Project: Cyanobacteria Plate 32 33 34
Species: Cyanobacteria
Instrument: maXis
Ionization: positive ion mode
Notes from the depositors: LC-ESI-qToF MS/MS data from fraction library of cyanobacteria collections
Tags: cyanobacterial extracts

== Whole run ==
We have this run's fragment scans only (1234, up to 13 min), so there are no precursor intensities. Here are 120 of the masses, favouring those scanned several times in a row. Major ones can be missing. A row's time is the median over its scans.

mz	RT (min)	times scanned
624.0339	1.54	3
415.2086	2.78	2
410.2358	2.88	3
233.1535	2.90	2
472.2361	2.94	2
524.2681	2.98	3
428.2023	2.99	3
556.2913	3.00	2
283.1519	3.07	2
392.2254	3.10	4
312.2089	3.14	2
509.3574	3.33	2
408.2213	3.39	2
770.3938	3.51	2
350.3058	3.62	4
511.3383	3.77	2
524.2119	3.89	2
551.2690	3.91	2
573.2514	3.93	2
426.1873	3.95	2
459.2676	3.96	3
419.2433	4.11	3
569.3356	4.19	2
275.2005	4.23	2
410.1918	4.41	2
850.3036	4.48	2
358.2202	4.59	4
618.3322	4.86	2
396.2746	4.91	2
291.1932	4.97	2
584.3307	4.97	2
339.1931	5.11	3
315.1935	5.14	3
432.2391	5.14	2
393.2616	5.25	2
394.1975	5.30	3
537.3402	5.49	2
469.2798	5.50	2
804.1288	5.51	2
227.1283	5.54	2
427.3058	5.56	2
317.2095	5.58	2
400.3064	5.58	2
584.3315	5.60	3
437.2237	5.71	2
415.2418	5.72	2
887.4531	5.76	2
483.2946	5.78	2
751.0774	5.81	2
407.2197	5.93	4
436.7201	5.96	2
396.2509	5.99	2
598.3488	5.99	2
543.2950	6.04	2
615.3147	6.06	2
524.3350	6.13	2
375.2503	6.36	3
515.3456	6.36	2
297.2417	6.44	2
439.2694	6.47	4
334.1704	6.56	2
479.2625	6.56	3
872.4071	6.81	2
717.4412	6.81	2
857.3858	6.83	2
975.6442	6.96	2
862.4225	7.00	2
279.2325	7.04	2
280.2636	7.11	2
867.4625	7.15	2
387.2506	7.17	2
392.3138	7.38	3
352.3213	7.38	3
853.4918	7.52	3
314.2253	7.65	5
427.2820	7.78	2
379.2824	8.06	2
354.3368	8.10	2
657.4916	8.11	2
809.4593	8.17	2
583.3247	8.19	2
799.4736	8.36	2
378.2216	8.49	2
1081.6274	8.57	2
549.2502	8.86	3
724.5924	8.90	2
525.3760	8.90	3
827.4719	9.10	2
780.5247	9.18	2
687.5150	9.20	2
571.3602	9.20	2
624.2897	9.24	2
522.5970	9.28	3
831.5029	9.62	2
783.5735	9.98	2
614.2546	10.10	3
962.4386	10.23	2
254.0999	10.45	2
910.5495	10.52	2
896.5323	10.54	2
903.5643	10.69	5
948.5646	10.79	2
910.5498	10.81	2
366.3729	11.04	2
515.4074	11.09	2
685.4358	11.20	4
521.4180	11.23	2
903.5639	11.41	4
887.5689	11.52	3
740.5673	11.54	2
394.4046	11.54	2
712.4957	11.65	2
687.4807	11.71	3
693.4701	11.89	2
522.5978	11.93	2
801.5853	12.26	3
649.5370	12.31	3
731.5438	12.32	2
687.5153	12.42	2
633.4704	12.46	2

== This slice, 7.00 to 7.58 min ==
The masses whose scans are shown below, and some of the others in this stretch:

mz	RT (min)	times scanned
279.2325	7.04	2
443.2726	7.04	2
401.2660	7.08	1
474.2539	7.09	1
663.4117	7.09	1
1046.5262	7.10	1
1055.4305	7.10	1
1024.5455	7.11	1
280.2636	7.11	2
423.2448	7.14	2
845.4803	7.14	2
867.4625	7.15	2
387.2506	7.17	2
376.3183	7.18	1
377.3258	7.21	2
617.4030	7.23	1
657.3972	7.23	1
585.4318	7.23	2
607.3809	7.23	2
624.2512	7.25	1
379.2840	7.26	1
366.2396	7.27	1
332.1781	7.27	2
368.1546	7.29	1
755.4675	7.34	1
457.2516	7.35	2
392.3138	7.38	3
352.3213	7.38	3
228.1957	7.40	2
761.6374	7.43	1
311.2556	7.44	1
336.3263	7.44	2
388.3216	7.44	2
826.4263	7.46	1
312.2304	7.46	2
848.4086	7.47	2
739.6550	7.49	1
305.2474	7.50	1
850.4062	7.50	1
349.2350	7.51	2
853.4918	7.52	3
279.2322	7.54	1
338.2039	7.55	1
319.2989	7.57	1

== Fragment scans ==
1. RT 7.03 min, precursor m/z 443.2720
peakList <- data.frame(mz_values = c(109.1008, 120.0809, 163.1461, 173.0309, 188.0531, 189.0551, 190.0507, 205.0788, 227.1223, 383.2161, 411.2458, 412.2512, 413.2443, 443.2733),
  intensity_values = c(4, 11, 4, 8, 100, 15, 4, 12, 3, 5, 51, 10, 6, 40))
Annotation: Mass differences fit CH4O to 411.2458. Fragments with one fitting formula: 120.0809 C8H10N+.

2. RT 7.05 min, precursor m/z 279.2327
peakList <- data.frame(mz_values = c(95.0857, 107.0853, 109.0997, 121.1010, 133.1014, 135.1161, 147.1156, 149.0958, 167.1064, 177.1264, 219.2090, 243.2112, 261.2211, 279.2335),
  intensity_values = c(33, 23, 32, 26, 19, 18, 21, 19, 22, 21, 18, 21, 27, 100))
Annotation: Tentatively the lipid FA 18:3 (C18H30O2, [M+H]+). Confidence 0.50.
Peak formulas, by exact mass: m/z 279.2335 C18H31O2+ precursor | m/z 261.2211 C18H29O+ (H2O lost) | m/z 243.2112 C18H27+ (2 H2O lost) | m/z 177.1264 C12H17O+ | m/z 167.1064 C10H15O2+ | m/z 149.0958 C10H13O+ | m/z 135.1161 C10H15+ | m/z 133.1014 C10H13+ | m/z 121.1010 C9H13+ | m/z 107.0853 C8H11+ | m/z 95.0857 C7H11+

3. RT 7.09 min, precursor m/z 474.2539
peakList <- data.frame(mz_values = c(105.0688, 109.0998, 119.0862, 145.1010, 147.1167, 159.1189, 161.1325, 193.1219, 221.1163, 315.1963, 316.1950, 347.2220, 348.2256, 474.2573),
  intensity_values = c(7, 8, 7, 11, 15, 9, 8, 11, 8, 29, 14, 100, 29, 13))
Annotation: Fragments with one fitting formula: 161.1325 C12H17+, 147.1167 C11H15+, 145.1010 C11H13+, 119.0862 C9H11+.

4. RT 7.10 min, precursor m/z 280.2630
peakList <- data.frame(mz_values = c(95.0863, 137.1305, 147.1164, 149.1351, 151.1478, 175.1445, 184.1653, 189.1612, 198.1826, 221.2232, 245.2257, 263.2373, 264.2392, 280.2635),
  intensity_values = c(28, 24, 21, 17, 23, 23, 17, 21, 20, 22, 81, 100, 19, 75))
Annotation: Tentatively the lipid FA 18:2 amide (C18H33NO, [M+H]+). Confidence 0.57.
Peak formulas, by exact mass: m/z 280.2635 C18H34NO+ precursor | m/z 263.2373 C18H31O+ (NH3 lost) | m/z 245.2257 C18H29+ (H2O + NH3 lost) | m/z 151.1478 C11H19+ | m/z 147.1164 C11H15+ | m/z 95.0863 C7H11+

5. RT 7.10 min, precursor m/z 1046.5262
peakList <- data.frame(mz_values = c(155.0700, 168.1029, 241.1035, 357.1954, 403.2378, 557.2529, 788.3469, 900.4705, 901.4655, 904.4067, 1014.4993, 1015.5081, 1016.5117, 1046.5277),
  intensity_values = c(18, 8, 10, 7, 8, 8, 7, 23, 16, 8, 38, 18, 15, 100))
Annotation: Mass differences fit CH2O to 1016.5117, CH4O to 1014.4993, C6H10O4 to 900.4705. Fragments with one fitting formula: 168.1029 C9H14NO2+.

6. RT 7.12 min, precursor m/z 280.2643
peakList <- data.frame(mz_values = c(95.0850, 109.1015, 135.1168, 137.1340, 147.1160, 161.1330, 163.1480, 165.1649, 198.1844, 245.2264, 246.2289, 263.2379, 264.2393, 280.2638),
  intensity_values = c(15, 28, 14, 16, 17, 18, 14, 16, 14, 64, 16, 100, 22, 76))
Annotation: Tentatively the lipid FA 18:2 amide (C18H33NO, [M+H]+). Confidence 0.65.
Peak formulas, by exact mass: m/z 280.2638 C18H34NO+ precursor | m/z 263.2379 C18H31O+ (NH3 lost) | m/z 245.2264 C18H29+ (H2O + NH3 lost) | m/z 198.1844 C12H24NO+ (C6H10 lost) | m/z 163.1480 C12H19+ | m/z 147.1160 C11H15+ | m/z 135.1168 C10H15+ | m/z 109.1015 C8H13+ | m/z 95.0850 C7H11+

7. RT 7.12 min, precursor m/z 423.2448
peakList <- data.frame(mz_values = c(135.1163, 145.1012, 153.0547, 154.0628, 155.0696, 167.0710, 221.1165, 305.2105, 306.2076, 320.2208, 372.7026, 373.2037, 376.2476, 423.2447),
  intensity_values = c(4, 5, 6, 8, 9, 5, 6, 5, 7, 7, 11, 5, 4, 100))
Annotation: Fragments with one fitting formula: 145.1012 C11H13+, 135.1163 C10H15+.

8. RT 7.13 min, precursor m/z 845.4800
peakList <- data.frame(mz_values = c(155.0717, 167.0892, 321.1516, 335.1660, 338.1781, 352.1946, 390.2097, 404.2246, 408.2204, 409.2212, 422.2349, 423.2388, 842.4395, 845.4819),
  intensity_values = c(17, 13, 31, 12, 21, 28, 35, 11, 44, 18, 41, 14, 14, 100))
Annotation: No annotation.

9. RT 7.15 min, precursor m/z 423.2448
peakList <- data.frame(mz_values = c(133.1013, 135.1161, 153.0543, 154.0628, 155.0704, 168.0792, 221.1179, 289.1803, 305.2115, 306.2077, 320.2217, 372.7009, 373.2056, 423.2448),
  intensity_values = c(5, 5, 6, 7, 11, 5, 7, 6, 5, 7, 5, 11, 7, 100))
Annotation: Fragments with one fitting formula: 135.1161 C10H15+, 133.1013 C10H13+.

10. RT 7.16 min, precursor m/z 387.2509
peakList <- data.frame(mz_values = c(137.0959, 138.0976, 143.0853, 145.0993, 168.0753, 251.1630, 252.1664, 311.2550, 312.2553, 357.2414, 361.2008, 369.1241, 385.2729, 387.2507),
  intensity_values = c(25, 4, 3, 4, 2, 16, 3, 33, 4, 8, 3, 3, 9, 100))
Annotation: Ranked ion formulas (unconfirmed): C22H36NaO4+ 0.30. Mass differences fit CH2O to 357.2414. Fragments with one fitting formula: 143.0853 C11H11+.

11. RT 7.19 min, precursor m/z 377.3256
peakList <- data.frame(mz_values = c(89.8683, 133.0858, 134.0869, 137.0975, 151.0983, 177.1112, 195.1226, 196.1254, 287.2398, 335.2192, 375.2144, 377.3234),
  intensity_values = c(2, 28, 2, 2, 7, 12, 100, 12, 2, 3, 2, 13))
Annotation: Tentatively 2-[2-[2-(2-tridecoxyethoxy)ethoxy]ethoxy]ethanol, CCCCCCCCCCCCCOCCOCCOCCOCCO or a related isomer (C21H44O5, [M+H]+). Confidence 0.56. Class: Organooxygen compounds.
Peak formulas, by exact mass: m/z 377.3234 C21H45O5+ precursor | m/z 195.1226 C8H19O5+

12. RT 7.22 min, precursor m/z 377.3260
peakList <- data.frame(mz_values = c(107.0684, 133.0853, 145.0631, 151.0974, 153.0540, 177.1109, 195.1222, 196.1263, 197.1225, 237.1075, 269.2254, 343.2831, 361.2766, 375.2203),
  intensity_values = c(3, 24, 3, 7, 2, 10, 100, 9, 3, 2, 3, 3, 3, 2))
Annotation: Tentatively 2-[2-[2-(2-tridecoxyethoxy)ethoxy]ethoxy]ethanol, CCCCCCCCCCCCCOCCOCCOCCOCCO or a related isomer (C21H44O5, [M+H]+). Confidence 0.56. Class: Organooxygen compounds.
Peak formulas, by exact mass: m/z 195.1222 C8H19O5+ | m/z 151.0974 C6H15O4+

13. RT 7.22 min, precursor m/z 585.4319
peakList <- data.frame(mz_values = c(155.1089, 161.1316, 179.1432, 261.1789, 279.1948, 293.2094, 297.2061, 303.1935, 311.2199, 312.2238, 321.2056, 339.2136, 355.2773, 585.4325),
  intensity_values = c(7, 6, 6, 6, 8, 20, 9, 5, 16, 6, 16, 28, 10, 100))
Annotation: No confident match or formula.

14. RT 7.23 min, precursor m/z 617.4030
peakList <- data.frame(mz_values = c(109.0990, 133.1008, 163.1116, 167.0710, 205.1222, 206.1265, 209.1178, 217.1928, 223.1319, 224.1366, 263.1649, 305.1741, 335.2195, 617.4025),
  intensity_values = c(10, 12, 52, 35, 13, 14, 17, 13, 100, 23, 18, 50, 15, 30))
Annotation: Fragments with one fitting formula: 133.1008 C10H13+.

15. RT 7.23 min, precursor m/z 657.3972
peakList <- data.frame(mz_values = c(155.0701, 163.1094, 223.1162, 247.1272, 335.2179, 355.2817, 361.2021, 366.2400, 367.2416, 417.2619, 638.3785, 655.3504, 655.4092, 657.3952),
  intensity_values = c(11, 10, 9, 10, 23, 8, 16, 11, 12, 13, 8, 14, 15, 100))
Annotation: Tentative composition C36H58NaO9+. Confidence 0.58.
Peak formulas, by exact mass: m/z 657.3952 C36H58NaO9+ precursor | m/z 361.2021 C21H29O5+ | m/z 335.2179 C18H32NaO4+ | m/z 223.1162 C9H19O6+ | m/z 163.1094 C9H16NaO+ | m/z 155.0701 C8H11O3+

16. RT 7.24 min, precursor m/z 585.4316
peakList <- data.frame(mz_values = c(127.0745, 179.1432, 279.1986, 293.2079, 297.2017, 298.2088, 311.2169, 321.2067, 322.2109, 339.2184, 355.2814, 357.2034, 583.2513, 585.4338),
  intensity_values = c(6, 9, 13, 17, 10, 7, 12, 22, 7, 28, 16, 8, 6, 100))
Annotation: Unassigned.

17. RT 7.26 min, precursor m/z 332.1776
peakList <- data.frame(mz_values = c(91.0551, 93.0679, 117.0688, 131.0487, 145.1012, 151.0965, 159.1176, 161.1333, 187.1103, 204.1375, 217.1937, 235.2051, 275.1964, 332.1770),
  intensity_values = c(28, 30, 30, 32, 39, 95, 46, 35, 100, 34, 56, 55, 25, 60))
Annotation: Fragments with one fitting formula: 161.1333 C12H17+, 159.1176 C12H15+, 145.1012 C11H13+, 91.0551 C7H7+. Commonly read as 91.0551 (benzyl or tropylium), though other structures fit.

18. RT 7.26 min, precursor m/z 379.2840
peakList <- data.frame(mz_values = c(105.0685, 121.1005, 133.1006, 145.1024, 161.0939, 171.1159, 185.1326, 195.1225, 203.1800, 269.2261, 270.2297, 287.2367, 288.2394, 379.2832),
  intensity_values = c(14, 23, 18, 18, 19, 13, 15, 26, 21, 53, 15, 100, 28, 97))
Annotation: C23H39O4+; most likely C23H38O4 as [M+H]+. No structure assigned. Confidence 0.96.
Peak formulas, by exact mass: m/z 379.2832 C23H39O4+ precursor | m/z 287.2367 C20H31O+ (C3H8O3 lost) | m/z 269.2261 C20H29+ | m/z 203.1800 C15H23+ | m/z 185.1326 C14H17+ | m/z 171.1159 C13H15+ | m/z 133.1006 C10H13+ | m/z 121.1005 C9H13+

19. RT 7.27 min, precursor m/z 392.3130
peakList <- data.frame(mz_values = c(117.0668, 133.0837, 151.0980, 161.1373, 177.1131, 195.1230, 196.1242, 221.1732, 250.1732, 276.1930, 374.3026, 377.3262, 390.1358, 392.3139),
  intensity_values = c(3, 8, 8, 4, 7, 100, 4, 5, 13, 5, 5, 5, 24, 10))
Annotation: Ranked ion formulas (unconfirmed): C19H42N3O5+ 0.12.

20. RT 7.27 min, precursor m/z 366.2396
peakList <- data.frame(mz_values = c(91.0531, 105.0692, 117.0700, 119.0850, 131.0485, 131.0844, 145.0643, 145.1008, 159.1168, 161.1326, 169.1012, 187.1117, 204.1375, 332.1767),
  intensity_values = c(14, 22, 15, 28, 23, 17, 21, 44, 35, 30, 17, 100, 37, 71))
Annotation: Fragments with one fitting formula: 169.1012 C13H13+, 161.1326 C12H17+, 159.1168 C12H15+, 145.1008 C11H13+, 119.0850 C9H11+, 117.0700 C9H9+, 105.0692 C8H9+.

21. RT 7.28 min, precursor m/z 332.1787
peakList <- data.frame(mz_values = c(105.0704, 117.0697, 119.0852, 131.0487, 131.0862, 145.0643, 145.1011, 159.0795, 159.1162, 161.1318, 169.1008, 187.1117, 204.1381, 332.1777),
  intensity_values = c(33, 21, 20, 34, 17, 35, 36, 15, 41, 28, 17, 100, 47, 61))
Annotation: Ranked ion formulas (unconfirmed): C18H26N3OS+ 0.43. Fragments with one fitting formula: 169.1008 C13H13+, 161.1318 C12H17+, 159.1162 C12H15+, 145.1011 C11H13+, 131.0862 C10H11+, 119.0852 C9H11+, 117.0697 C9H9+, 105.0704 C8H9+.

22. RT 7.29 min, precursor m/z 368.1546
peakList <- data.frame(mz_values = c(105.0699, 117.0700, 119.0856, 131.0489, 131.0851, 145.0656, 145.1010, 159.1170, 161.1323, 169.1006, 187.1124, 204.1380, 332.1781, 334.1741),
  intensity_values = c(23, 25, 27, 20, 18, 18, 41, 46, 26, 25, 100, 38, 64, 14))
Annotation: Mass differences fit HCl to 332.1781. Fragments with one fitting formula: 169.1006 C13H13+, 161.1323 C12H17+, 159.1170 C12H15+, 145.1010 C11H13+, 131.0851 C10H11+, 119.0856 C9H11+, 117.0700 C9H9+, 105.0699 C8H9+.

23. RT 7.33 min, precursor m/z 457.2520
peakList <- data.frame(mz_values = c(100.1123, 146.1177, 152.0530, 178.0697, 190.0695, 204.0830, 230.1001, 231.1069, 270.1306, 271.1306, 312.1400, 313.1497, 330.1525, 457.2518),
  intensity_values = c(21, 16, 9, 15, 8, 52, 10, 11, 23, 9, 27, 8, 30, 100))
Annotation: Fragments with one fitting formula: 100.1123 C6H14N+.

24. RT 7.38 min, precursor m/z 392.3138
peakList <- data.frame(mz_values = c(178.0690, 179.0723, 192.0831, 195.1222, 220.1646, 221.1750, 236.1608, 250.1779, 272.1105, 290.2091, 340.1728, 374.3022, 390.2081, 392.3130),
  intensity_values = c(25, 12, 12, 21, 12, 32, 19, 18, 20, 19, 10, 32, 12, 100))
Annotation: Tentative composition C24H42NO3+. This scan alone may not settle the call.

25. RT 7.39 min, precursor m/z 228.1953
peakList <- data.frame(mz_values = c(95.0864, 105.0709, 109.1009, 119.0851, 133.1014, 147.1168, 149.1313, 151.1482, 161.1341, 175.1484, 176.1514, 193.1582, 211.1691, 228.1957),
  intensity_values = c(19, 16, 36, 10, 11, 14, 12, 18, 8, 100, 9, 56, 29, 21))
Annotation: Composition C13H26NO2+; not identified further. Confidence 1.00. Class: Fatty Acyls.
Peak formulas, by exact mass: m/z 228.1957 C13H26NO2+ precursor | m/z 211.1691 C13H23O2+ (NH3 lost) | m/z 193.1582 C13H21O+ (H2O + NH3 lost) | m/z 175.1484 C13H19+ (2 H2O + NH3 lost) | m/z 151.1482 C11H19+ (C2H7NO2 lost) | m/z 147.1168 C11H15+ | m/z 133.1014 C10H13+ | m/z 119.0851 C9H11+ | m/z 109.1009 C8H13+ | m/z 95.0864 C7H11+

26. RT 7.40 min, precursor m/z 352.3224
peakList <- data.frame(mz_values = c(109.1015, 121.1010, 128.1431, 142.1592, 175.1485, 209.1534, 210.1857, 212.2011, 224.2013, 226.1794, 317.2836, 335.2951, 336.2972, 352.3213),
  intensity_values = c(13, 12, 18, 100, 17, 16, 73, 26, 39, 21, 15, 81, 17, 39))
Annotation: C22H42NO2+; most likely C22H41NO2 as [M+H]+. No structure assigned. Confidence 0.75.
Peak formulas, by exact mass: m/z 352.3213 C22H42NO2+ precursor | m/z 335.2951 C22H39O2+ (NH3 lost) | m/z 317.2836 C22H37O+ (H2O + NH3 lost) | m/z 226.1794 C13H24NO2+ | m/z 224.2013 C14H26NO+ | m/z 212.2011 C13H26NO+ | m/z 210.1857 C13H24NO+ | m/z 209.1534 C13H21O2+ | m/z 175.1485 C13H19+ | m/z 142.1592 C9H20N+ | m/z 128.1431 C8H18N+ | m/z 121.1010 C9H13+ | m/z 109.1015 C8H13+

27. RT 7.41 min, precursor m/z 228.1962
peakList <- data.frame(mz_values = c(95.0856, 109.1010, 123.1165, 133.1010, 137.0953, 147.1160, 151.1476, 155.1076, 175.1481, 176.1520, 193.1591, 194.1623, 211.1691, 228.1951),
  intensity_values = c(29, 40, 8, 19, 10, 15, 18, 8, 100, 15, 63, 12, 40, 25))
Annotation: Composition C13H26NO2+; not identified further. Confidence 1.00. Class: Fatty Acyls.
Peak formulas, by exact mass: m/z 228.1951 C13H26NO2+ precursor | m/z 211.1691 C13H23O2+ (NH3 lost) | m/z 193.1591 C13H21O+ (H2O + NH3 lost) | m/z 175.1481 C13H19+ (2 H2O + NH3 lost) | m/z 155.1076 C9H15O2+ (C4H11N lost) | m/z 151.1476 C11H19+ (C2H7NO2 lost) | m/z 147.1160 C11H15+ | m/z 133.1010 C10H13+ | m/z 123.1165 C9H15+ | m/z 109.1010 C8H13+ | m/z 95.0856 C7H11+

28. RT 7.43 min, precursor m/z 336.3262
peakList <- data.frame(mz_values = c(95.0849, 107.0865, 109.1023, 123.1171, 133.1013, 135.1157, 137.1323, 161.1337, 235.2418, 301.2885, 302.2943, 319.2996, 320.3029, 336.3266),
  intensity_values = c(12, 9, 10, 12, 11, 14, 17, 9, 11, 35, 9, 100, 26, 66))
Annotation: Tentative composition C22H42NO+. Confidence 0.82.
Peak formulas, by exact mass: m/z 336.3266 C22H42NO+ precursor | m/z 319.2996 C22H39O+ (NH3 lost) | m/z 301.2885 C22H37+ (H2O + NH3 lost) | m/z 235.2418 C17H31+ | m/z 137.1323 C10H17+ | m/z 135.1157 C10H15+ | m/z 133.1013 C10H13+ | m/z 123.1171 C9H15+ | m/z 107.0865 C8H11+ | m/z 95.0849 C7H11+

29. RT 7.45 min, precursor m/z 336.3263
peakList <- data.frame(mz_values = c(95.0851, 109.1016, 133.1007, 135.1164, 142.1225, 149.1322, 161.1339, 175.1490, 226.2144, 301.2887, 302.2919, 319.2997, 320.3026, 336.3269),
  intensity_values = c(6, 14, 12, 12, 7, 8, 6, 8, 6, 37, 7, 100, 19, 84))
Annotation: Composition C22H42NO+; not identified further. Confidence 0.92.
Peak formulas, by exact mass: m/z 336.3269 C22H42NO+ precursor | m/z 319.2997 C22H39O+ (NH3 lost) | m/z 301.2887 C22H37+ (H2O + NH3 lost) | m/z 175.1490 C13H19+ | m/z 149.1322 C11H17+ | m/z 142.1225 C8H16NO+ | m/z 135.1164 C10H15+ | m/z 133.1007 C10H13+ | m/z 109.1016 C8H13+ | m/z 95.0851 C7H11+

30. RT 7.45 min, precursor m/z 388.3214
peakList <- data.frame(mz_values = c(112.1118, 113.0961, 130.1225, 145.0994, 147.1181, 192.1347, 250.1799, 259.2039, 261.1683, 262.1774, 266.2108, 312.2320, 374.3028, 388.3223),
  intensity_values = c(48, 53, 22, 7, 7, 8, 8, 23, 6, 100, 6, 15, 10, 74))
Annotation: Tentative composition C25H42NO2+. Confidence 0.58.
Peak formulas, by exact mass: m/z 388.3223 C25H42NO2+ precursor | m/z 374.3028 C24H40NO2+ (CH2 lost) | m/z 266.2108 C16H28NO2+ | m/z 259.2039 C18H27O+ | m/z 250.1799 C15H24NO2+ | m/z 130.1225 C7H16NO+ | m/z 113.0961 C7H13O+ | m/z 112.1118 C7H14N+

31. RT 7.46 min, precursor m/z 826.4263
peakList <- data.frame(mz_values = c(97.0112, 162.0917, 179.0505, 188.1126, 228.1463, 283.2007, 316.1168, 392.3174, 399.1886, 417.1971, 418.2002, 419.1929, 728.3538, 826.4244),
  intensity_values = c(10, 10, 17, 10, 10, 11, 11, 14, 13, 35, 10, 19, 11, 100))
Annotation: Not annotated.

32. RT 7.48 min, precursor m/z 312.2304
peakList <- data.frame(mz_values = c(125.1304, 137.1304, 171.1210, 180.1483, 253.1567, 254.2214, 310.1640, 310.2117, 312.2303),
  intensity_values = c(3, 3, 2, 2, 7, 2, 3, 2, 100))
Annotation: Composition C19H31NNaO+; not identified further. Another ion of the same compound would help confirm this.

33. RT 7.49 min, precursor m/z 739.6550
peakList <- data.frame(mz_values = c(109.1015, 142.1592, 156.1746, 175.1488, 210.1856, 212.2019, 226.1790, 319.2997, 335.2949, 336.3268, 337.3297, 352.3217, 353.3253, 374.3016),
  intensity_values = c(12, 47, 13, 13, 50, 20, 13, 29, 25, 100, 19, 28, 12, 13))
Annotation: Fragments with one fitting formula: 156.1746 C10H22N+, 142.1592 C9H20N+, 109.1015 C8H13+.

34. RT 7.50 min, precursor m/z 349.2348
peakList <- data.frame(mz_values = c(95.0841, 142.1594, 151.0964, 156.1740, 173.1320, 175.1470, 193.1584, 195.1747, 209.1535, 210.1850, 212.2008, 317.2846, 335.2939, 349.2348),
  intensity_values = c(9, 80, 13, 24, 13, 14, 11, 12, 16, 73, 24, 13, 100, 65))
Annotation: Fragments with one fitting formula: 173.1320 C13H17+, 156.1740 C10H22N+, 142.1594 C9H20N+.

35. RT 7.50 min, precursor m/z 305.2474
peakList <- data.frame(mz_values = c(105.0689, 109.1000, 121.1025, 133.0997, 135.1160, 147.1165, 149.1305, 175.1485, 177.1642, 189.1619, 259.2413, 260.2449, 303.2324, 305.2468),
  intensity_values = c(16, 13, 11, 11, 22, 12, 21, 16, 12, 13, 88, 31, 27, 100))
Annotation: C20H33O2+; most likely C20H32O2 as [M+H]+. No structure assigned. Confidence 0.93. Class: Prenol lipids.
Possible structures for C20H32O2 [M+H]+ (probability): 0.08 8(14)-Abietenic acid, CC(C)C1C=C2CCC3C(C)(C(=O)O)CCCC3(C)C2CC1 | 0.05 Dihydroisopimaric acid, CCC1(C)CCC2C(=CCC3C(C)(C(=O)O)CCCC23C)C1 | 0.87 other
Peak formulas, by exact mass: m/z 305.2468 C20H33O2+ precursor | m/z 259.2413 C19H31+ (CH2O2 lost) | m/z 177.1642 C13H21+ | m/z 175.1485 C13H19+ | m/z 147.1165 C11H15+ | m/z 135.1160 C10H15+ | m/z 109.1000 C8H13+ | m/z 105.0689 C8H9+

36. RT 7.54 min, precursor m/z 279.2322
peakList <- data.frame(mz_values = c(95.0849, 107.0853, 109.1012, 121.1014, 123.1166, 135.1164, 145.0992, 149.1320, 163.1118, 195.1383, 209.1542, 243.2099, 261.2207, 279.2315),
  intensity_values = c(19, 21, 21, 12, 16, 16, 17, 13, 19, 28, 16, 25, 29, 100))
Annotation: Composition C18H31O2+; not identified further. Confidence 1.00.
Peak formulas, by exact mass: m/z 279.2315 C18H31O2+ precursor | m/z 261.2207 C18H29O+ (H2O lost) | m/z 243.2099 C18H27+ (2 H2O lost) | m/z 209.1542 C13H21O2+ (C5H10 lost) | m/z 195.1383 C12H19O2+ (C6H12 lost) | m/z 163.1118 C11H15O+ | m/z 149.1320 C11H17+ | m/z 135.1164 C10H15+ | m/z 123.1166 C9H15+ | m/z 121.1014 C9H13+ | m/z 109.1012 C8H13+ | m/z 107.0853 C8H11+ | m/z 95.0849 C7H11+

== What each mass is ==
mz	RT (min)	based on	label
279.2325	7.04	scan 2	tentatively FA 18:3, C18H30O2 [M+H]+
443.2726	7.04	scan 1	unknown
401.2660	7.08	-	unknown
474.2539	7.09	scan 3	unknown
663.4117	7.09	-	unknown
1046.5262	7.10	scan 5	unknown
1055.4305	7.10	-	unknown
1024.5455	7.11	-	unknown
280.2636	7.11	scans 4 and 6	tentatively FA 18:2 amide, C18H33NO [M+H]+
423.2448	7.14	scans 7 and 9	unknown
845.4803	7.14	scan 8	unknown
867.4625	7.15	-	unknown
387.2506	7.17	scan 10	unknown
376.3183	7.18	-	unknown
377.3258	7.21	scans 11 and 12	tentatively 2-[2-[2-(2-tridecoxyethoxy)ethoxy]ethoxy]ethanol or an isomer, C21H44O5 [M+H]+, usually a lab contaminant
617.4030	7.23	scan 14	unknown
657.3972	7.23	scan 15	tentatively C36H58NaO9+
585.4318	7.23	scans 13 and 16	unknown
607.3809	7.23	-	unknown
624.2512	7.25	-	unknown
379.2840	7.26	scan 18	probably C23H38O4 [M+H]+
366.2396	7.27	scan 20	unknown
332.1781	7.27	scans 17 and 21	unknown
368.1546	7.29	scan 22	unknown
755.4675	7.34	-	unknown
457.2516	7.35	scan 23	unknown
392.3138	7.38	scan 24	tentatively C24H42NO3+
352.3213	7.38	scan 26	probably C22H41NO2 [M+H]+
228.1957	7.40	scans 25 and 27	C13H26NO2+
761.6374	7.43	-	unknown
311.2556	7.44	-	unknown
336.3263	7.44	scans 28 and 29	tentatively C22H42NO+
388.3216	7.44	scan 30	tentatively C25H42NO2+
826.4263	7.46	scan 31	unknown
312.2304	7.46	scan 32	probably C19H31NNaO+
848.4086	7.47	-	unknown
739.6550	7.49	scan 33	unknown
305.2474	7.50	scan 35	probably C20H32O2 [M+H]+
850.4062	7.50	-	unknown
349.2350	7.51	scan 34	unknown
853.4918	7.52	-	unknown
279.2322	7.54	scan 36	C18H31O2+
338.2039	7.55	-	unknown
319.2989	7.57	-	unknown